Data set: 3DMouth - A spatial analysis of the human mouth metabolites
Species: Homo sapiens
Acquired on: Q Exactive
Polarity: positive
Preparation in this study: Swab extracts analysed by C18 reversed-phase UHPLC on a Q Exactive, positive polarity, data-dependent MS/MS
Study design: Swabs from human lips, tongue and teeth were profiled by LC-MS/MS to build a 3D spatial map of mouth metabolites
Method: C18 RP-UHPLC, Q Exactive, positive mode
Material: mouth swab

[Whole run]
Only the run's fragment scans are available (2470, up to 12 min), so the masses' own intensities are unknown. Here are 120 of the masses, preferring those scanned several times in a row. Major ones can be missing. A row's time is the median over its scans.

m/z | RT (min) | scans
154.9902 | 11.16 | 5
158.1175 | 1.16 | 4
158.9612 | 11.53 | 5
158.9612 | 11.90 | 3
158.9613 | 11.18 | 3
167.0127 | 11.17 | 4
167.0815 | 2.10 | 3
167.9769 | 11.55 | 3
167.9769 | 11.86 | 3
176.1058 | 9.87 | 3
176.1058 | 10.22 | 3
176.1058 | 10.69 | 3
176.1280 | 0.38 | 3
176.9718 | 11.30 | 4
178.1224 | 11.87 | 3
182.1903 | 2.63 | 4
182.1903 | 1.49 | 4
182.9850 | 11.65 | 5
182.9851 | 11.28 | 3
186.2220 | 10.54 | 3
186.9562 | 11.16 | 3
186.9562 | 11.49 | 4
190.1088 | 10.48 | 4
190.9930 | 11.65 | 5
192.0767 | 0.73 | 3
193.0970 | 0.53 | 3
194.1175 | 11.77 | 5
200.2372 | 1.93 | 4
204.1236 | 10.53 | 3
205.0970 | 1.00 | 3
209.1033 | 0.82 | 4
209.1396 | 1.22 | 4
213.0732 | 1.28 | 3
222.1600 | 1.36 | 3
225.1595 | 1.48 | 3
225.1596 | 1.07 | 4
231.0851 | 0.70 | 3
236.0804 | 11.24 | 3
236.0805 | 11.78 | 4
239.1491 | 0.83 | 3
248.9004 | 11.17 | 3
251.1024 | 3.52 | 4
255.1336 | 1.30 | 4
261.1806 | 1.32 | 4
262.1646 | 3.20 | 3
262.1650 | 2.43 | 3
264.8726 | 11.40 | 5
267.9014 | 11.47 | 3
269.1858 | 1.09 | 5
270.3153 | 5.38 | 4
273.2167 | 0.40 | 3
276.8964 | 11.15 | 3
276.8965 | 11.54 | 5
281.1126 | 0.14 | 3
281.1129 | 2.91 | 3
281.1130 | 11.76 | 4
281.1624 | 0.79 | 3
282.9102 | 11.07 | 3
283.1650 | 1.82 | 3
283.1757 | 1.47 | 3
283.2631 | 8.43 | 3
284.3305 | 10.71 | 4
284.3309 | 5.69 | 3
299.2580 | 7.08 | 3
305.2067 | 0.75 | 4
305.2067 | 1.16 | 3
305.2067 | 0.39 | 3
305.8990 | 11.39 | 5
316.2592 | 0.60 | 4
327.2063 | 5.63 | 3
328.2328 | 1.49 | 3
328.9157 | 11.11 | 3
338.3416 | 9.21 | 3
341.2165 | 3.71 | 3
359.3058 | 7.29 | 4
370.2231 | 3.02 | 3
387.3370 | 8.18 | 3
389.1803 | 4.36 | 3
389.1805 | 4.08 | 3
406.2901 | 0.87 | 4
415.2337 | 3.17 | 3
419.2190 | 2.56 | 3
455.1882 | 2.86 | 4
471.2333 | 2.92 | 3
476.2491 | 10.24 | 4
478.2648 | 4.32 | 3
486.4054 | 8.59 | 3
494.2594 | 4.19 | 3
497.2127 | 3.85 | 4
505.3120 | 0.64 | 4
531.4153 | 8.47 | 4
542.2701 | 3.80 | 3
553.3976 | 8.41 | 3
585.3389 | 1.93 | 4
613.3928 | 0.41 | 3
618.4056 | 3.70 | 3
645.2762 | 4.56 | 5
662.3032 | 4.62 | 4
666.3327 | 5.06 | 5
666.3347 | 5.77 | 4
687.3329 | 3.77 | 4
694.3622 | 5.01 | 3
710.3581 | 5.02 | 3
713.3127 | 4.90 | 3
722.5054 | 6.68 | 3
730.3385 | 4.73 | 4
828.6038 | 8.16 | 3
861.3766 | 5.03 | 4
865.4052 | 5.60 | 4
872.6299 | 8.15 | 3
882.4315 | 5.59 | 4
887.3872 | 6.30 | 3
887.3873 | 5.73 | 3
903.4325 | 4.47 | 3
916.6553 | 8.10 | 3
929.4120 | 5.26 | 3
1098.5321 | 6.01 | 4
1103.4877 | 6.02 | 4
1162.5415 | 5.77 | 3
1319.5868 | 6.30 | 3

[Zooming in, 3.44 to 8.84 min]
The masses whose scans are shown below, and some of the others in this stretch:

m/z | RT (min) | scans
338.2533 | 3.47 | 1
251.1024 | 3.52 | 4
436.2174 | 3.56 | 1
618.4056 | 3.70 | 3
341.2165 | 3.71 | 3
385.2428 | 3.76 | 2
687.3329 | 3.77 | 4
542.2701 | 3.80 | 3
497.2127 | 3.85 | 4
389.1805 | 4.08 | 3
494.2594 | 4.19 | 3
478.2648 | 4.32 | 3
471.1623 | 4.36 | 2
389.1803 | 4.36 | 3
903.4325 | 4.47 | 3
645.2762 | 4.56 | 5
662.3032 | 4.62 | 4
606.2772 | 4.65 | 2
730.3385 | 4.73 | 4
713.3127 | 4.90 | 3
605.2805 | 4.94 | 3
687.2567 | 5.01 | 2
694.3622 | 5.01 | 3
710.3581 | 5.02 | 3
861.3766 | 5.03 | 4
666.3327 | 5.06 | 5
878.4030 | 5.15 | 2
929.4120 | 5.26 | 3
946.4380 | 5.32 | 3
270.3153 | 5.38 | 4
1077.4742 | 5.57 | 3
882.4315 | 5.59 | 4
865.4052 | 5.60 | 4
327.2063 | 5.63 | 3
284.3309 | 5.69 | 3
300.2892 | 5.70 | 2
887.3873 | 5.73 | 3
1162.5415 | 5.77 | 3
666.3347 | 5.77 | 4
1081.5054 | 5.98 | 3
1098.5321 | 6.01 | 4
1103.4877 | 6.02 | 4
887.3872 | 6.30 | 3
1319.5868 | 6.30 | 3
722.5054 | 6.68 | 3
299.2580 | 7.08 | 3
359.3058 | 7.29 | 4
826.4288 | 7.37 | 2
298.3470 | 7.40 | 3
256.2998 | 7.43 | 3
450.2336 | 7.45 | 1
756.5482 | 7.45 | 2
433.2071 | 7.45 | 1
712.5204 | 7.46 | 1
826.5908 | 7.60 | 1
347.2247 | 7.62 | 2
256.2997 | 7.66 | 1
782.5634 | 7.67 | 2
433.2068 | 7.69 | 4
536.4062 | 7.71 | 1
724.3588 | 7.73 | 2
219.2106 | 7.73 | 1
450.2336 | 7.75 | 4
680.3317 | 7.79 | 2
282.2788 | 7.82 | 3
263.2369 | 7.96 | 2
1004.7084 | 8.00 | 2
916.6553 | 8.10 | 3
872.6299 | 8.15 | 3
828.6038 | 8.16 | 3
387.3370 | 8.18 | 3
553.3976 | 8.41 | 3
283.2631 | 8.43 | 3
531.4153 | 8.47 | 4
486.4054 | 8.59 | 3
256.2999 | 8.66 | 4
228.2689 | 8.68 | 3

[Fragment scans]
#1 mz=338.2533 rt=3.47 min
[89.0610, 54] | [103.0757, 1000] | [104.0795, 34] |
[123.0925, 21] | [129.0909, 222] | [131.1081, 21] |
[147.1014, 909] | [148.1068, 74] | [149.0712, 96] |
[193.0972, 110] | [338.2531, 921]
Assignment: Ion formula C16H36NO6+; adduct and structure open. This ion alone may not settle the call.
Assigned peaks:
- 338.2531: C16H36NO6+ precursor
- 147.1014: C7H15O3+
- 129.0909: C7H13O2+
- 103.0757: C5H11O2+

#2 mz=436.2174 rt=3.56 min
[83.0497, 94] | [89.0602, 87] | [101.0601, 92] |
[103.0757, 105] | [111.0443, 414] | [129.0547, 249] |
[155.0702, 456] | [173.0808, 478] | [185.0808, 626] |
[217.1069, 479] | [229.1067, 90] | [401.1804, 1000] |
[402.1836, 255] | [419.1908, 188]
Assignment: C19H34NO10+; most likely C19H30O10 as [M+NH4]+. No structure assigned.
Assigned peaks:
- 419.1908: C19H31O10+ (loss of NH3)
- 401.1804: C19H29O9+ (loss of H2O + NH3)
- 229.1067: C11H17O5+
- 217.1069: C10H17O5+
- 185.0808: C9H13O4+
- 173.0808: C8H13O4+
- 129.0547: C6H9O3+
- 111.0443: C6H7O2+
- 103.0757: C5H11O2+
- 101.0601: C5H9O2+
- 89.0602: C4H9O2+
- 83.0497: C5H7O+

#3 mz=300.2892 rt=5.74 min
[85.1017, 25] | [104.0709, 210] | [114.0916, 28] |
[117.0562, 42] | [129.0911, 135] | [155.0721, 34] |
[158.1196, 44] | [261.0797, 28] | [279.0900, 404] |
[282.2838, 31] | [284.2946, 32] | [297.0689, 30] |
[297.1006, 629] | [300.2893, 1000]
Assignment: Tentative composition C18H38NO2+.

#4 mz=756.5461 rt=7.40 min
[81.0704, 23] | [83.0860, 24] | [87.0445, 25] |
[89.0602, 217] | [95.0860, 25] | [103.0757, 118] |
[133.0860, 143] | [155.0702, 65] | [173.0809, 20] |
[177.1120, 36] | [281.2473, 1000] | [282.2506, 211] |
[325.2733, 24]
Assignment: C38H78NO13+; most likely C38H74O13 as [M+NH4]+. No structure assigned.
Assigned peaks:
- 281.2473: C18H33O2+
- 133.0860: C6H13O3+
- 103.0757: C5H11O2+
- 89.0602: C4H9O2+
Possible structures for C38H74O13 [M+NH4]+ (probability):
- CCCCCCC=CCCCCCCCC(=O)OCCOCCOCCOCCOCCOCCOCCOCCOCCOCCOCCO (in silico), p=10%
- CCCCCCC(O)CC=CCCCCCCCC(=O)OCCOCCOCCOCCOCCOCCOCCOCCOCCOCCO (in silico), p=3%
- none of these, p=87%

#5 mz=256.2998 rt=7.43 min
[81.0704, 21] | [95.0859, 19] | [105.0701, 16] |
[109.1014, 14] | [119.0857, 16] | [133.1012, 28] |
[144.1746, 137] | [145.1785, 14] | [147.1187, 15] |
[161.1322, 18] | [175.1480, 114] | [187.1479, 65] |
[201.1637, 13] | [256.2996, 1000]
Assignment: Tentative composition C17H38N+.

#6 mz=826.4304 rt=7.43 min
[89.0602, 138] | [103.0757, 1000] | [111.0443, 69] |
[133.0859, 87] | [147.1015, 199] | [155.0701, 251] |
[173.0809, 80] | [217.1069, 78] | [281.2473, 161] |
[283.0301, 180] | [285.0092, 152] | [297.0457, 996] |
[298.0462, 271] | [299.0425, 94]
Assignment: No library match. No formula scored well. Small ions: 103.0757 C5H11O2+, 89.0602 C4H9O2+.

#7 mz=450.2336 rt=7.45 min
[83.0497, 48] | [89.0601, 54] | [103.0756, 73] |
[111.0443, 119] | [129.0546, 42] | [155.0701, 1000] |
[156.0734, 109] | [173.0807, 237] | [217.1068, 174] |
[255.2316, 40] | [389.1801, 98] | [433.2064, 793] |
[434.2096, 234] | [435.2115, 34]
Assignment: [M+NH4]+ of C20H32O10, probably 1,4,7,14,17,20-hexaoxacyclohexacosane-8,13,21,26-tetrone, O=C1CCCCC(=O)OCCOCCOC(=O)CCCCC(=O)OCCOCCO1. Likely class: Carboxylic acids and derivatives.
Assigned peaks:
- 433.2064: C20H33O10+ (loss of NH3)
- 389.1801: C18H29O9+ (loss of C2H7NO)
- 255.2316: C16H31O2+
- 217.1068: C10H17O5+
- 173.0807: C8H13O4+
- 129.0546: C6H9O3+
- 111.0443: C6H7O2+
- 103.0756: C5H11O2+
- 89.0601: C4H9O2+
- 83.0497: C5H7O+
Possible structures for C20H32O10 [M+NH4]+ (probability):
- 1,4,7,14,17,20-hexaoxacyclohexacosane-8,13,21,26-tetrone, O=C1CCCCC(=O)OCCOCCOC(=O)CCCCC(=O)OCCOCCO1, p=74%
- none of these, p=26%

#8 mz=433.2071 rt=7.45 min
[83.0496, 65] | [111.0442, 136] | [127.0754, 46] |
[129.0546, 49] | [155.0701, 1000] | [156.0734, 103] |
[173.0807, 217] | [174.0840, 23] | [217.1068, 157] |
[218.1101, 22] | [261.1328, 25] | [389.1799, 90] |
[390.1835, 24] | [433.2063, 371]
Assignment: [M+H]+ of C20H32O10; best candidate, uncertain: 1,4,7,14,17,20-hexaoxacyclohexacosane-8,13,21,26-tetrone, O=C1CCCCC(=O)OCCOCCOC(=O)CCCCC(=O)OCCOCCO1. Likely class: Carboxylic acids and derivatives.
Assigned peaks:
- 433.2063: C20H33O10+ precursor
- 389.1799: C18H29O9+ (loss of C2H4O)
- 217.1068: C10H17O5+
- 173.0807: C8H13O4+
- 129.0546: C6H9O3+
- 127.0754: C7H11O2+
- 111.0442: C6H7O2+
- 83.0496: C5H7O+
Possible structures for C20H32O10 [M+H]+ (probability):
- 1,4,7,14,17,20-hexaoxacyclohexacosane-8,13,21,26-tetrone, O=C1CCCCC(=O)OCCOCCOC(=O)CCCCC(=O)OCCOCCO1, p=67%
- none of these, p=33%

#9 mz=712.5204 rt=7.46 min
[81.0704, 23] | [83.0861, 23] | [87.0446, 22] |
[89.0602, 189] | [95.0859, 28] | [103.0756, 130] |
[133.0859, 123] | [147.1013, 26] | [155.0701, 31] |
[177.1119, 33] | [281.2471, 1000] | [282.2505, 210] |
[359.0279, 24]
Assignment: C36H74NO12+; most likely C36H70O12 as [M+NH4]+. No structure assigned. Likely class: Fatty Acyls.
Assigned peaks:
- 281.2471: C18H33O2+
- 133.0859: C6H13O3+
- 103.0756: C5H11O2+
- 89.0602: C4H9O2+
Possible structures for C36H70O12 [M+NH4]+ (probability):
- CCCCCCC(O)CC=CCCCCCCCC(=O)OCCOCCOCCOCCOCCOCCOCCOCCOCCO (in silico), p=7%
- CCCCCCC=CCCCCCCCC(=O)OCCOCCOCCOCCOCCOCCOCCOCCOCCOCCO (in silico), p=3%
- none of these, p=90%

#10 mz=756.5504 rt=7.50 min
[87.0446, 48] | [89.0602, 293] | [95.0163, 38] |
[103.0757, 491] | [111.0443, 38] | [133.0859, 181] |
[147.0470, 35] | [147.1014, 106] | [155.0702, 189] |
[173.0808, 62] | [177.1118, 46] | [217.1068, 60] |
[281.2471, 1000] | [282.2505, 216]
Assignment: C38H78NO13+; most likely C38H74O13 as [M+NH4]+. No structure assigned.
Assigned peaks:
- 281.2471: C18H33O2+
- 217.1068: C10H17O5+
- 177.1118: C8H17O4+
- 173.0808: C8H13O4+
- 147.1014: C7H15O3+
- 133.0859: C6H13O3+
- 103.0757: C5H11O2+
- 89.0602: C4H9O2+
- 87.0446: C4H7O2+
Possible structures for C38H74O13 [M+NH4]+ (probability):
- CCCCCCC=CCCCCCCCC(=O)OCCOCCOCCOCCOCCOCCOCCOCCOCCOCCOCCO (in silico), p=10%
- CCCCCCC(O)CC=CCCCCCCCC(=O)OCCOCCOCCOCCOCCOCCOCCOCCOCCOCCO (in silico), p=3%
- none of these, p=87%

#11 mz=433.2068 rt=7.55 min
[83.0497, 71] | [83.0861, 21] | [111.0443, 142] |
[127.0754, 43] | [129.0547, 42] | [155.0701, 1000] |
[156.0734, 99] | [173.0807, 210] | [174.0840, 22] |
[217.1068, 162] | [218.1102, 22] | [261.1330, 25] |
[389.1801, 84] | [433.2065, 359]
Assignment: [M+H]+ of C20H32O10; best candidate, uncertain: 1,4,7,14,17,20-hexaoxacyclohexacosane-8,13,21,26-tetrone, O=C1CCCCC(=O)OCCOCCOC(=O)CCCCC(=O)OCCOCCO1. Likely class: Carboxylic acids and derivatives.
Assigned peaks:
- 433.2065: C20H33O10+ precursor
- 389.1801: C18H29O9+ (loss of C2H4O)
- 217.1068: C10H17O5+
- 173.0807: C8H13O4+
- 129.0547: C6H9O3+
- 127.0754: C7H11O2+
- 111.0443: C6H7O2+
- 83.0497: C5H7O+
Possible structures for C20H32O10 [M+H]+ (probability):
- 1,4,7,14,17,20-hexaoxacyclohexacosane-8,13,21,26-tetrone, O=C1CCCCC(=O)OCCOCCOC(=O)CCCCC(=O)OCCOCCO1, p=67%
- none of these, p=33%

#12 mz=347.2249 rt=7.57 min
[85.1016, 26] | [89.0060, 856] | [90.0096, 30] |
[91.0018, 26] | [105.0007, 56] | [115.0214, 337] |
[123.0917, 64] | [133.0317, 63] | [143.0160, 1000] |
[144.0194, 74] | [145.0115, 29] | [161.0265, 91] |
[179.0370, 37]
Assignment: Tentatively 3-(3-dodecoxy-3-oxopropyl)sulfanylpropanoic acid, CCCCCCCCCCCCOC(=O)CCSCCC(=O)O or a related isomer (C18H34O4S, [M+H]+).
Assigned peaks:
- 161.0265: C6H9O3S+
- 143.0160: C6H7O2S+
- 133.0317: C5H9O2S+
- 115.0214: C5H7OS+
- 105.0007: C3H5O2S+
- 89.0060: C3H5OS+

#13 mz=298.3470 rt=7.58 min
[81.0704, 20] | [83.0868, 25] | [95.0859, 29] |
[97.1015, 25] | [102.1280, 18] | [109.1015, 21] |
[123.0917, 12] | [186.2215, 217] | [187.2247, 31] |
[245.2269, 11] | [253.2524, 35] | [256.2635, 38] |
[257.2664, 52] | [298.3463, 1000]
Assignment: Tentative composition C20H44N+. This scan alone may not settle the call.
Assigned peaks:
- 298.3463: C20H44N+ precursor
- 186.2215: C12H28N+
- 102.1280: C6H16N+
- 97.1015: C7H13+

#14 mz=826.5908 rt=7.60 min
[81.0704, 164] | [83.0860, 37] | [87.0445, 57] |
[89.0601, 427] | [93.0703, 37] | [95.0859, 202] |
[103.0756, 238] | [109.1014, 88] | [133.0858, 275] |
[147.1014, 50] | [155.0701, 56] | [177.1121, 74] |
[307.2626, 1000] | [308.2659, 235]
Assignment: C42H84NO14+; most likely C42H80O14 as [M+NH4]+. No structure assigned.
Assigned peaks:
- 307.2626: C20H35O2+
- 177.1121: C8H17O4+
- 147.1014: C7H15O3+
- 133.0858: C6H13O3+
- 109.1014: C8H13+
- 103.0756: C5H11O2+
- 95.0859: C7H11+
- 89.0601: C4H9O2+
- 87.0445: C4H7O2+
- 81.0704: C6H9+
Possible structures for C42H80O14 [M+NH4]+ (probability):
- CCCCCC=CCC=CCCCCCCCC(=O)OCCOCCOCCOCCOCCOCCOCCOCCOCCOCCOCCOCCO (in silico), p=18%
- none of these, p=82%

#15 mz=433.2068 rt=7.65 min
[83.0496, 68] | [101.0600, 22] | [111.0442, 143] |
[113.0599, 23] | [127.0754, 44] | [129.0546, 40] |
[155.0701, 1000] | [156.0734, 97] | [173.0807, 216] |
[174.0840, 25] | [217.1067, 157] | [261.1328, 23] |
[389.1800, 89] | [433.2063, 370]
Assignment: [M+H]+ of C20H32O10; best candidate, uncertain: 1,4,7,14,17,20-hexaoxacyclohexacosane-8,13,21,26-tetrone, O=C1CCCCC(=O)OCCOCCOC(=O)CCCCC(=O)OCCOCCO1. Likely class: Carboxylic acids and derivatives.
Assigned peaks:
- 433.2063: C20H33O10+ precursor
- 389.1800: C18H29O9+ (loss of C2H4O)
- 217.1067: C10H17O5+
- 173.0807: C8H13O4+
- 129.0546: C6H9O3+
- 127.0754: C7H11O2+
- 111.0442: C6H7O2+
- 83.0496: C5H7O+
Possible structures for C20H32O10 [M+H]+ (probability):
- 1,4,7,14,17,20-hexaoxacyclohexacosane-8,13,21,26-tetrone, O=C1CCCCC(=O)OCCOCCOC(=O)CCCCC(=O)OCCOCCO1, p=67%
- none of these, p=33%

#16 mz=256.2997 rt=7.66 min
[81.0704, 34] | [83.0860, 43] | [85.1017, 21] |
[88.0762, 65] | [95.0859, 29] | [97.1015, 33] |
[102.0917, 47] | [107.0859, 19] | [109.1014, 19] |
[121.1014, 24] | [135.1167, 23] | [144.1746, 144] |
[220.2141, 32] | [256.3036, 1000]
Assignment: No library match. No formula scored well. Small ions: 144.1746 C9H22N+, 85.1017 C6H13+.

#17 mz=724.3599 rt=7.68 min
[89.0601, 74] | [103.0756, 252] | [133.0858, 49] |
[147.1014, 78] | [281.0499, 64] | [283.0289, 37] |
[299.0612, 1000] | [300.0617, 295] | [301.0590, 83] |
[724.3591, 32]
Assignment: Reads as siloxane background ion.

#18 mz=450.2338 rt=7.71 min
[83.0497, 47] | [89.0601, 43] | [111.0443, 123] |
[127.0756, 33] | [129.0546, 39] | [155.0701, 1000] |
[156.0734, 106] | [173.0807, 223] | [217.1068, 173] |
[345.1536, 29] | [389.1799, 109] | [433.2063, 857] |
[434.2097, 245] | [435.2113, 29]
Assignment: [M+NH4]+ of C20H32O10, probably 1,4,7,14,17,20-hexaoxacyclohexacosane-8,13,21,26-tetrone, O=C1CCCCC(=O)OCCOCCOC(=O)CCCCC(=O)OCCOCCO1. Likely class: Carboxylic acids and derivatives.
Assigned peaks:
- 433.2063: C20H33O10+ (loss of NH3)
- 389.1799: C18H29O9+ (loss of C2H7NO)
- 217.1068: C10H17O5+
- 173.0807: C8H13O4+
- 111.0443: C6H7O2+
- 89.0601: C4H9O2+
- 83.0497: C5H7O+
Possible structures for C20H32O10 [M+NH4]+ (probability):
- 1,4,7,14,17,20-hexaoxacyclohexacosane-8,13,21,26-tetrone, O=C1CCCCC(=O)OCCOCCOC(=O)CCCCC(=O)OCCOCCO1, p=74%
- none of these, p=26%

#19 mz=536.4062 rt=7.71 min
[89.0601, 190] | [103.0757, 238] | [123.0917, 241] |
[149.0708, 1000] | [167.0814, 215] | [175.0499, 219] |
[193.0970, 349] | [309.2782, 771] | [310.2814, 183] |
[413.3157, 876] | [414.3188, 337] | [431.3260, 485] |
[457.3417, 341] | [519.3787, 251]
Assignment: Formula only (level 4): ion C30H54N3O5+; adduct uncertain.
Assigned peaks:
- 519.3787: C30H51N2O5+ (loss of NH3)
- 457.3417: C28H45N2O3+
- 431.3260: C26H43N2O3+
- 193.0970: C10H13N2O2+
- 175.0499: C9H7N2O2+
- 167.0814: C8H11N2O2+
- 149.0708: C8H9N2O+
- 123.0917: C7H11N2+
- 103.0757: C5H11O2+

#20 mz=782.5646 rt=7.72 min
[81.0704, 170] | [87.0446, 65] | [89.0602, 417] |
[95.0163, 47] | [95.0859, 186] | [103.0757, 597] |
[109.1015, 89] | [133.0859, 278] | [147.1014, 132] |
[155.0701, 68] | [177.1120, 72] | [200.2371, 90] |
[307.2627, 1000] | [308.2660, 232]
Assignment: C40H80NO13+; most likely C40H76O13 as [M+NH4]+. No structure assigned.
Assigned peaks:
- 307.2627: C20H35O2+
- 200.2371: C13H30N+
- 177.1120: C8H17O4+
- 147.1014: C7H15O3+
- 133.0859: C6H13O3+
- 109.1015: C8H13+
- 103.0757: C5H11O2+
- 95.0859: C7H11+
- 89.0602: C4H9O2+
- 87.0446: C4H7O2+
- 81.0704: C6H9+
Possible structures for C40H76O13 [M+NH4]+ (probability):
- CCCCCC=CCC=CCCCCCCCC(=O)OCCOCCOCCOCCOCCOCCOCCOCCOCCOCCOCCO (in silico), p=20%
- none of these, p=80%

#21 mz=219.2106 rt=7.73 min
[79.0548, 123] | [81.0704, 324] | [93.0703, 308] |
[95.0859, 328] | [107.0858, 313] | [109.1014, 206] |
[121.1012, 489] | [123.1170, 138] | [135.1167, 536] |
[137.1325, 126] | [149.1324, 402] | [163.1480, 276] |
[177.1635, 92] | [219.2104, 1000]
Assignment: Ion formula C16H27+; adduct and structure open.
Assigned peaks:
- 219.2104: C16H27+ precursor
- 177.1635: C13H21+ (loss of C3H6)
- 163.1480: C12H19+ (loss of C4H8)
- 149.1324: C11H17+ (loss of C5H10)
- 137.1325: C10H17+ (loss of C6H10)
- 135.1167: C10H15+ (loss of C6H12)
- 123.1170: C9H15+ (loss of C7H12)
- 121.1012: C9H13+ (loss of C7H14)
- 109.1014: C8H13+
- 107.0858: C8H11+
- 95.0859: C7H11+
- 93.0703: C7H9+
- 81.0704: C6H9+
- 79.0548: C6H7+

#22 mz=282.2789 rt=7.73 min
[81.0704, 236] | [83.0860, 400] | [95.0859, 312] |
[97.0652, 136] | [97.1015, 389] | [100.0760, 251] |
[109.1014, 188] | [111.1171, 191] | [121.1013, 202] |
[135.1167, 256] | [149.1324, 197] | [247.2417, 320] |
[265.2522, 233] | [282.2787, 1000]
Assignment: A weak lead: FA 18:1 amide, C18H35NO, [M+H]+.
Assigned peaks:
- 282.2787: C18H36NO+ precursor
- 265.2522: C18H33O+ (loss of NH3)
- 247.2417: C18H31+ (loss of H2O + NH3)
- 149.1324: C11H17+
- 135.1167: C10H15+
- 121.1013: C9H13+
- 111.1171: C8H15+
- 109.1014: C8H13+
- 100.0760: C5H10NO+
- 97.1015: C7H13+
- 97.0652: C6H9O+
- 95.0859: C7H11+
- 83.0860: C6H11+
- 81.0704: C6H9+

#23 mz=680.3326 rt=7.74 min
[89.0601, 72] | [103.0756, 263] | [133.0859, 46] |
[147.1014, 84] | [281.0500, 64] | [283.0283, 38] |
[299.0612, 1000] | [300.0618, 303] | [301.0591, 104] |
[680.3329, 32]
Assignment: Reads as siloxane background ion.

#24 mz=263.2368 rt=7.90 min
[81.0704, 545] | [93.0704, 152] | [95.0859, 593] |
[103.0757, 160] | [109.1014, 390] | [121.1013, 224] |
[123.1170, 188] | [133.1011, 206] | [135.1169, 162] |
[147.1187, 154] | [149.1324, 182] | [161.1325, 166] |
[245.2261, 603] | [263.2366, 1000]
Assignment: C18H31O+; most likely C18H32O2 as [M+H-H2O]+. No structure assigned. Likely class: Fatty Acyls.
Assigned peaks:
- 263.2366: C18H31O+ precursor
- 245.2261: C18H29+ (loss of H2O)
- 161.1325: C12H17+
- 149.1324: C11H17+
- 135.1169: C10H15+
- 133.1011: C10H13+
- 123.1170: C9H15+
- 121.1013: C9H13+
- 109.1014: C8H13+
- 95.0859: C7H11+
- 93.0704: C7H9+
- 81.0704: C6H9+

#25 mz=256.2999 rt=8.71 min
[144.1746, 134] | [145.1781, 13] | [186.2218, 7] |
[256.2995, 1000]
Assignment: Ion formula C17H38N+; adduct and structure open. Likely class: Organonitrogen compounds.
Assigned peaks:
- 256.2995: C17H38N+ precursor
- 186.2218: C12H28N+ (loss of C5H10)
- 144.1746: C9H22N+

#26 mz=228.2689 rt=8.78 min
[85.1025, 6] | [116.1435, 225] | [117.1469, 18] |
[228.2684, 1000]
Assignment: Ion formula C15H34N+; adduct and structure open. Likely class: Organonitrogen compounds.
Assigned peaks:
- 228.2684: C15H34N+ precursor
- 116.1435: C7H18N+

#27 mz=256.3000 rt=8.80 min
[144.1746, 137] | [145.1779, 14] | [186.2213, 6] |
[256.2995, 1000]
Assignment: Ion formula C17H38N+; adduct and structure open. Likely class: Organonitrogen compounds.
Assigned peaks:
- 256.2995: C17H38N+ precursor
- 186.2213: C12H28N+ (loss of C5H10)
- 144.1746: C9H22N+

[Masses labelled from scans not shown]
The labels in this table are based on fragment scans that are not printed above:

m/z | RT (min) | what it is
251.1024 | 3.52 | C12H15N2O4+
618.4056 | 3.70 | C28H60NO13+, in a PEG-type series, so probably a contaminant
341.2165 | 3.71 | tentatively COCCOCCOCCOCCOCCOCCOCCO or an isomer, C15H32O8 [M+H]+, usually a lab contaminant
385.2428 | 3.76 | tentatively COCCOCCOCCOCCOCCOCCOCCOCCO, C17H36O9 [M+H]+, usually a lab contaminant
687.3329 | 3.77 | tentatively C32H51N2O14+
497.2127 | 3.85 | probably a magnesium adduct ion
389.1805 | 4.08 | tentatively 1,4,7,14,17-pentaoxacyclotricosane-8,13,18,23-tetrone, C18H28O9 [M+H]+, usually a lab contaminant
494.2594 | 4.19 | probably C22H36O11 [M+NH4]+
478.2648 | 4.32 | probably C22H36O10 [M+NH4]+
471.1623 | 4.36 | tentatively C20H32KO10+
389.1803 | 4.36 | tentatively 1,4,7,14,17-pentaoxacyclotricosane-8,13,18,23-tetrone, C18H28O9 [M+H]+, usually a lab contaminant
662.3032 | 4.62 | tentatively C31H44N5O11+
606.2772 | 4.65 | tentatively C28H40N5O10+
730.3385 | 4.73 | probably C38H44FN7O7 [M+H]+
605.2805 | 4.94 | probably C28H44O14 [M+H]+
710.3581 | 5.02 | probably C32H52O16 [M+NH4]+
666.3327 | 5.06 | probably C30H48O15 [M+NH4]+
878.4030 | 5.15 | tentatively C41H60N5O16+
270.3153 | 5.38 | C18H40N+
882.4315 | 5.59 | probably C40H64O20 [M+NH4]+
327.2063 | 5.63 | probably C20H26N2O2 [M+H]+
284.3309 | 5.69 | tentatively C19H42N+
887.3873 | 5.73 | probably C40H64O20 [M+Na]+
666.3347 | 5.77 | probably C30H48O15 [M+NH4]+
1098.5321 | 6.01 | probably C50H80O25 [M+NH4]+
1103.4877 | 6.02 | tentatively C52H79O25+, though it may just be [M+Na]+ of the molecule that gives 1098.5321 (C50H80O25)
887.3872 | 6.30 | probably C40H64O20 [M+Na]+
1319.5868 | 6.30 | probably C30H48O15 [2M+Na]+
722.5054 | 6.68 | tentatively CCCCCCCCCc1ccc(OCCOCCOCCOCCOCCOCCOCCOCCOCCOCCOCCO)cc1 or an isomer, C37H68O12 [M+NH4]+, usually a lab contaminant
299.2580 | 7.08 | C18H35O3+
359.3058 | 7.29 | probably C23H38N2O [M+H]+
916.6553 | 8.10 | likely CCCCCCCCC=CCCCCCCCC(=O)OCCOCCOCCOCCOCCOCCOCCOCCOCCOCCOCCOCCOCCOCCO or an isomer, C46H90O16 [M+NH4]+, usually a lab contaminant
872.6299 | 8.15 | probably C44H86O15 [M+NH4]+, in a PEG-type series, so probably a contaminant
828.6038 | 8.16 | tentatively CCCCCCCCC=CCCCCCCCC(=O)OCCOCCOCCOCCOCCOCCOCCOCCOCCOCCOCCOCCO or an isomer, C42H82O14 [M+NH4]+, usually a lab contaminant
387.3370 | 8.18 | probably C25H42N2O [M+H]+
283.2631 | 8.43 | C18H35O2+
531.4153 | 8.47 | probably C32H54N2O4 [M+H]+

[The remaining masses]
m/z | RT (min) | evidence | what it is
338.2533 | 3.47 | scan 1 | probably C16H36NO6+, in a PEG-type series, so probably a contaminant
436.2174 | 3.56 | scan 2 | probably C19H30O10 [M+NH4]+
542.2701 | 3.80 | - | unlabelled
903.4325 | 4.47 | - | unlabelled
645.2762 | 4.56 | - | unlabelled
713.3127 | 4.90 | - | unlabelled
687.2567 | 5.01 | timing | probably [M+K]+ of the molecule that gives 666.3327 (C30H48O15)
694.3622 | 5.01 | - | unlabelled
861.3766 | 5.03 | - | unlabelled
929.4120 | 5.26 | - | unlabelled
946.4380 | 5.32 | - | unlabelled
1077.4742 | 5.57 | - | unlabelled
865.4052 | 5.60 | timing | probably [M+H]+ of the molecule that gives 882.4315 (C40H64O20)
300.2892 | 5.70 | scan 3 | tentatively C18H38NO2+
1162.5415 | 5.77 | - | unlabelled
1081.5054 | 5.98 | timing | probably [M+H]+ of the molecule that gives 1098.5321 (C50H80O25)
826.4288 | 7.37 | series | probably an ethoxylated polymer, in a series with steps of C2H4O
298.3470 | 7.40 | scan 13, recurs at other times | tentatively C20H44N+ (perhaps background, or a peak's tail)
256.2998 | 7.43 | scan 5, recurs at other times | tentatively C17H38N+ (perhaps background, or a peak's tail)
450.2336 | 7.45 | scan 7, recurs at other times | likely 1,4,7,14,17,20-hexaoxacyclohexacosane-8,13,21,26-tetrone, C20H32O10 [M+NH4]+, usually a lab contaminant (perhaps background, or a peak's tail)
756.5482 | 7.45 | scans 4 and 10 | probably C38H74O13 [M+NH4]+
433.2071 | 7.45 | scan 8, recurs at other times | tentatively 1,4,7,14,17,20-hexaoxacyclohexacosane-8,13,21,26-tetrone, C20H32O10 [M+H]+, usually a lab contaminant (perhaps background, or a peak's tail)
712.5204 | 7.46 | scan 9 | probably C36H70O12 [M+NH4]+
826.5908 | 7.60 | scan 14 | probably C42H80O14 [M+NH4]+
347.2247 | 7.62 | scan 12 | tentatively 3-(3-dodecoxy-3-oxopropyl)sulfanylpropanoic acid or an isomer, C18H34O4S [M+H]+, usually a lab contaminant
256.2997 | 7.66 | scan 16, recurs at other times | unlabelled (perhaps background, or a peak's tail)
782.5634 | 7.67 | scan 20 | probably C40H76O13 [M+NH4]+
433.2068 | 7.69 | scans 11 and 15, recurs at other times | tentatively 1,4,7,14,17,20-hexaoxacyclohexacosane-8,13,21,26-tetrone, C20H32O10 [M+H]+, usually a lab contaminant (perhaps background, or a peak's tail)
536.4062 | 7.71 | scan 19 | C30H54N3O5+
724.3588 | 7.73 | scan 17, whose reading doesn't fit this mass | probably an ethoxylated polymer, in a series with steps of C2H4O
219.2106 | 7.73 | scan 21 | C16H27+
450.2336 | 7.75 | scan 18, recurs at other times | likely 1,4,7,14,17,20-hexaoxacyclohexacosane-8,13,21,26-tetrone, C20H32O10 [M+NH4]+, usually a lab contaminant (perhaps background, or a peak's tail)
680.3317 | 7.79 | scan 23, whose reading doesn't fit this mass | probably an ethoxylated polymer, in a series with steps of C2H4O
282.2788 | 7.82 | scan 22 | tentatively FA 18:1 amide, C18H35NO [M+H]+, usually a lab contaminant
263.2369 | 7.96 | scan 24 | probably C18H32O2 [M+H-H2O]+
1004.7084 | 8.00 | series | probably an ethoxylated polymer, in a series with steps of C2H4O
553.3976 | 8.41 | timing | probably [M+Na]+ of the molecule that gives 531.4153 (C32H54N2O4)
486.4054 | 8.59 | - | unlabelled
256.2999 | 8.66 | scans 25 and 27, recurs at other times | C17H38N+ (perhaps background, or a peak's tail)
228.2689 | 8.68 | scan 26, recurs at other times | C15H34N+ (perhaps background, or a peak's tail)

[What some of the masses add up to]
- At 5.06 min, 2 masses probably come from one molecule, C30H48O15: 666.3327 [M+NH4]+ and 687.2567 [M+K]+.
- At 5.59 min, 2 masses probably come from one molecule, C40H64O20: 882.4315 [M+NH4]+ and 865.4052 [M+H]+.
- At 6.01 min, 2 masses probably come from one molecule, C50H80O25: 1098.5321 [M+NH4]+ and 1081.5054 [M+H]+.
- At 8.47 min, 2 masses probably come from one molecule, C32H54N2O4: 531.4153 [M+H]+ and 553.3976 [M+Na]+.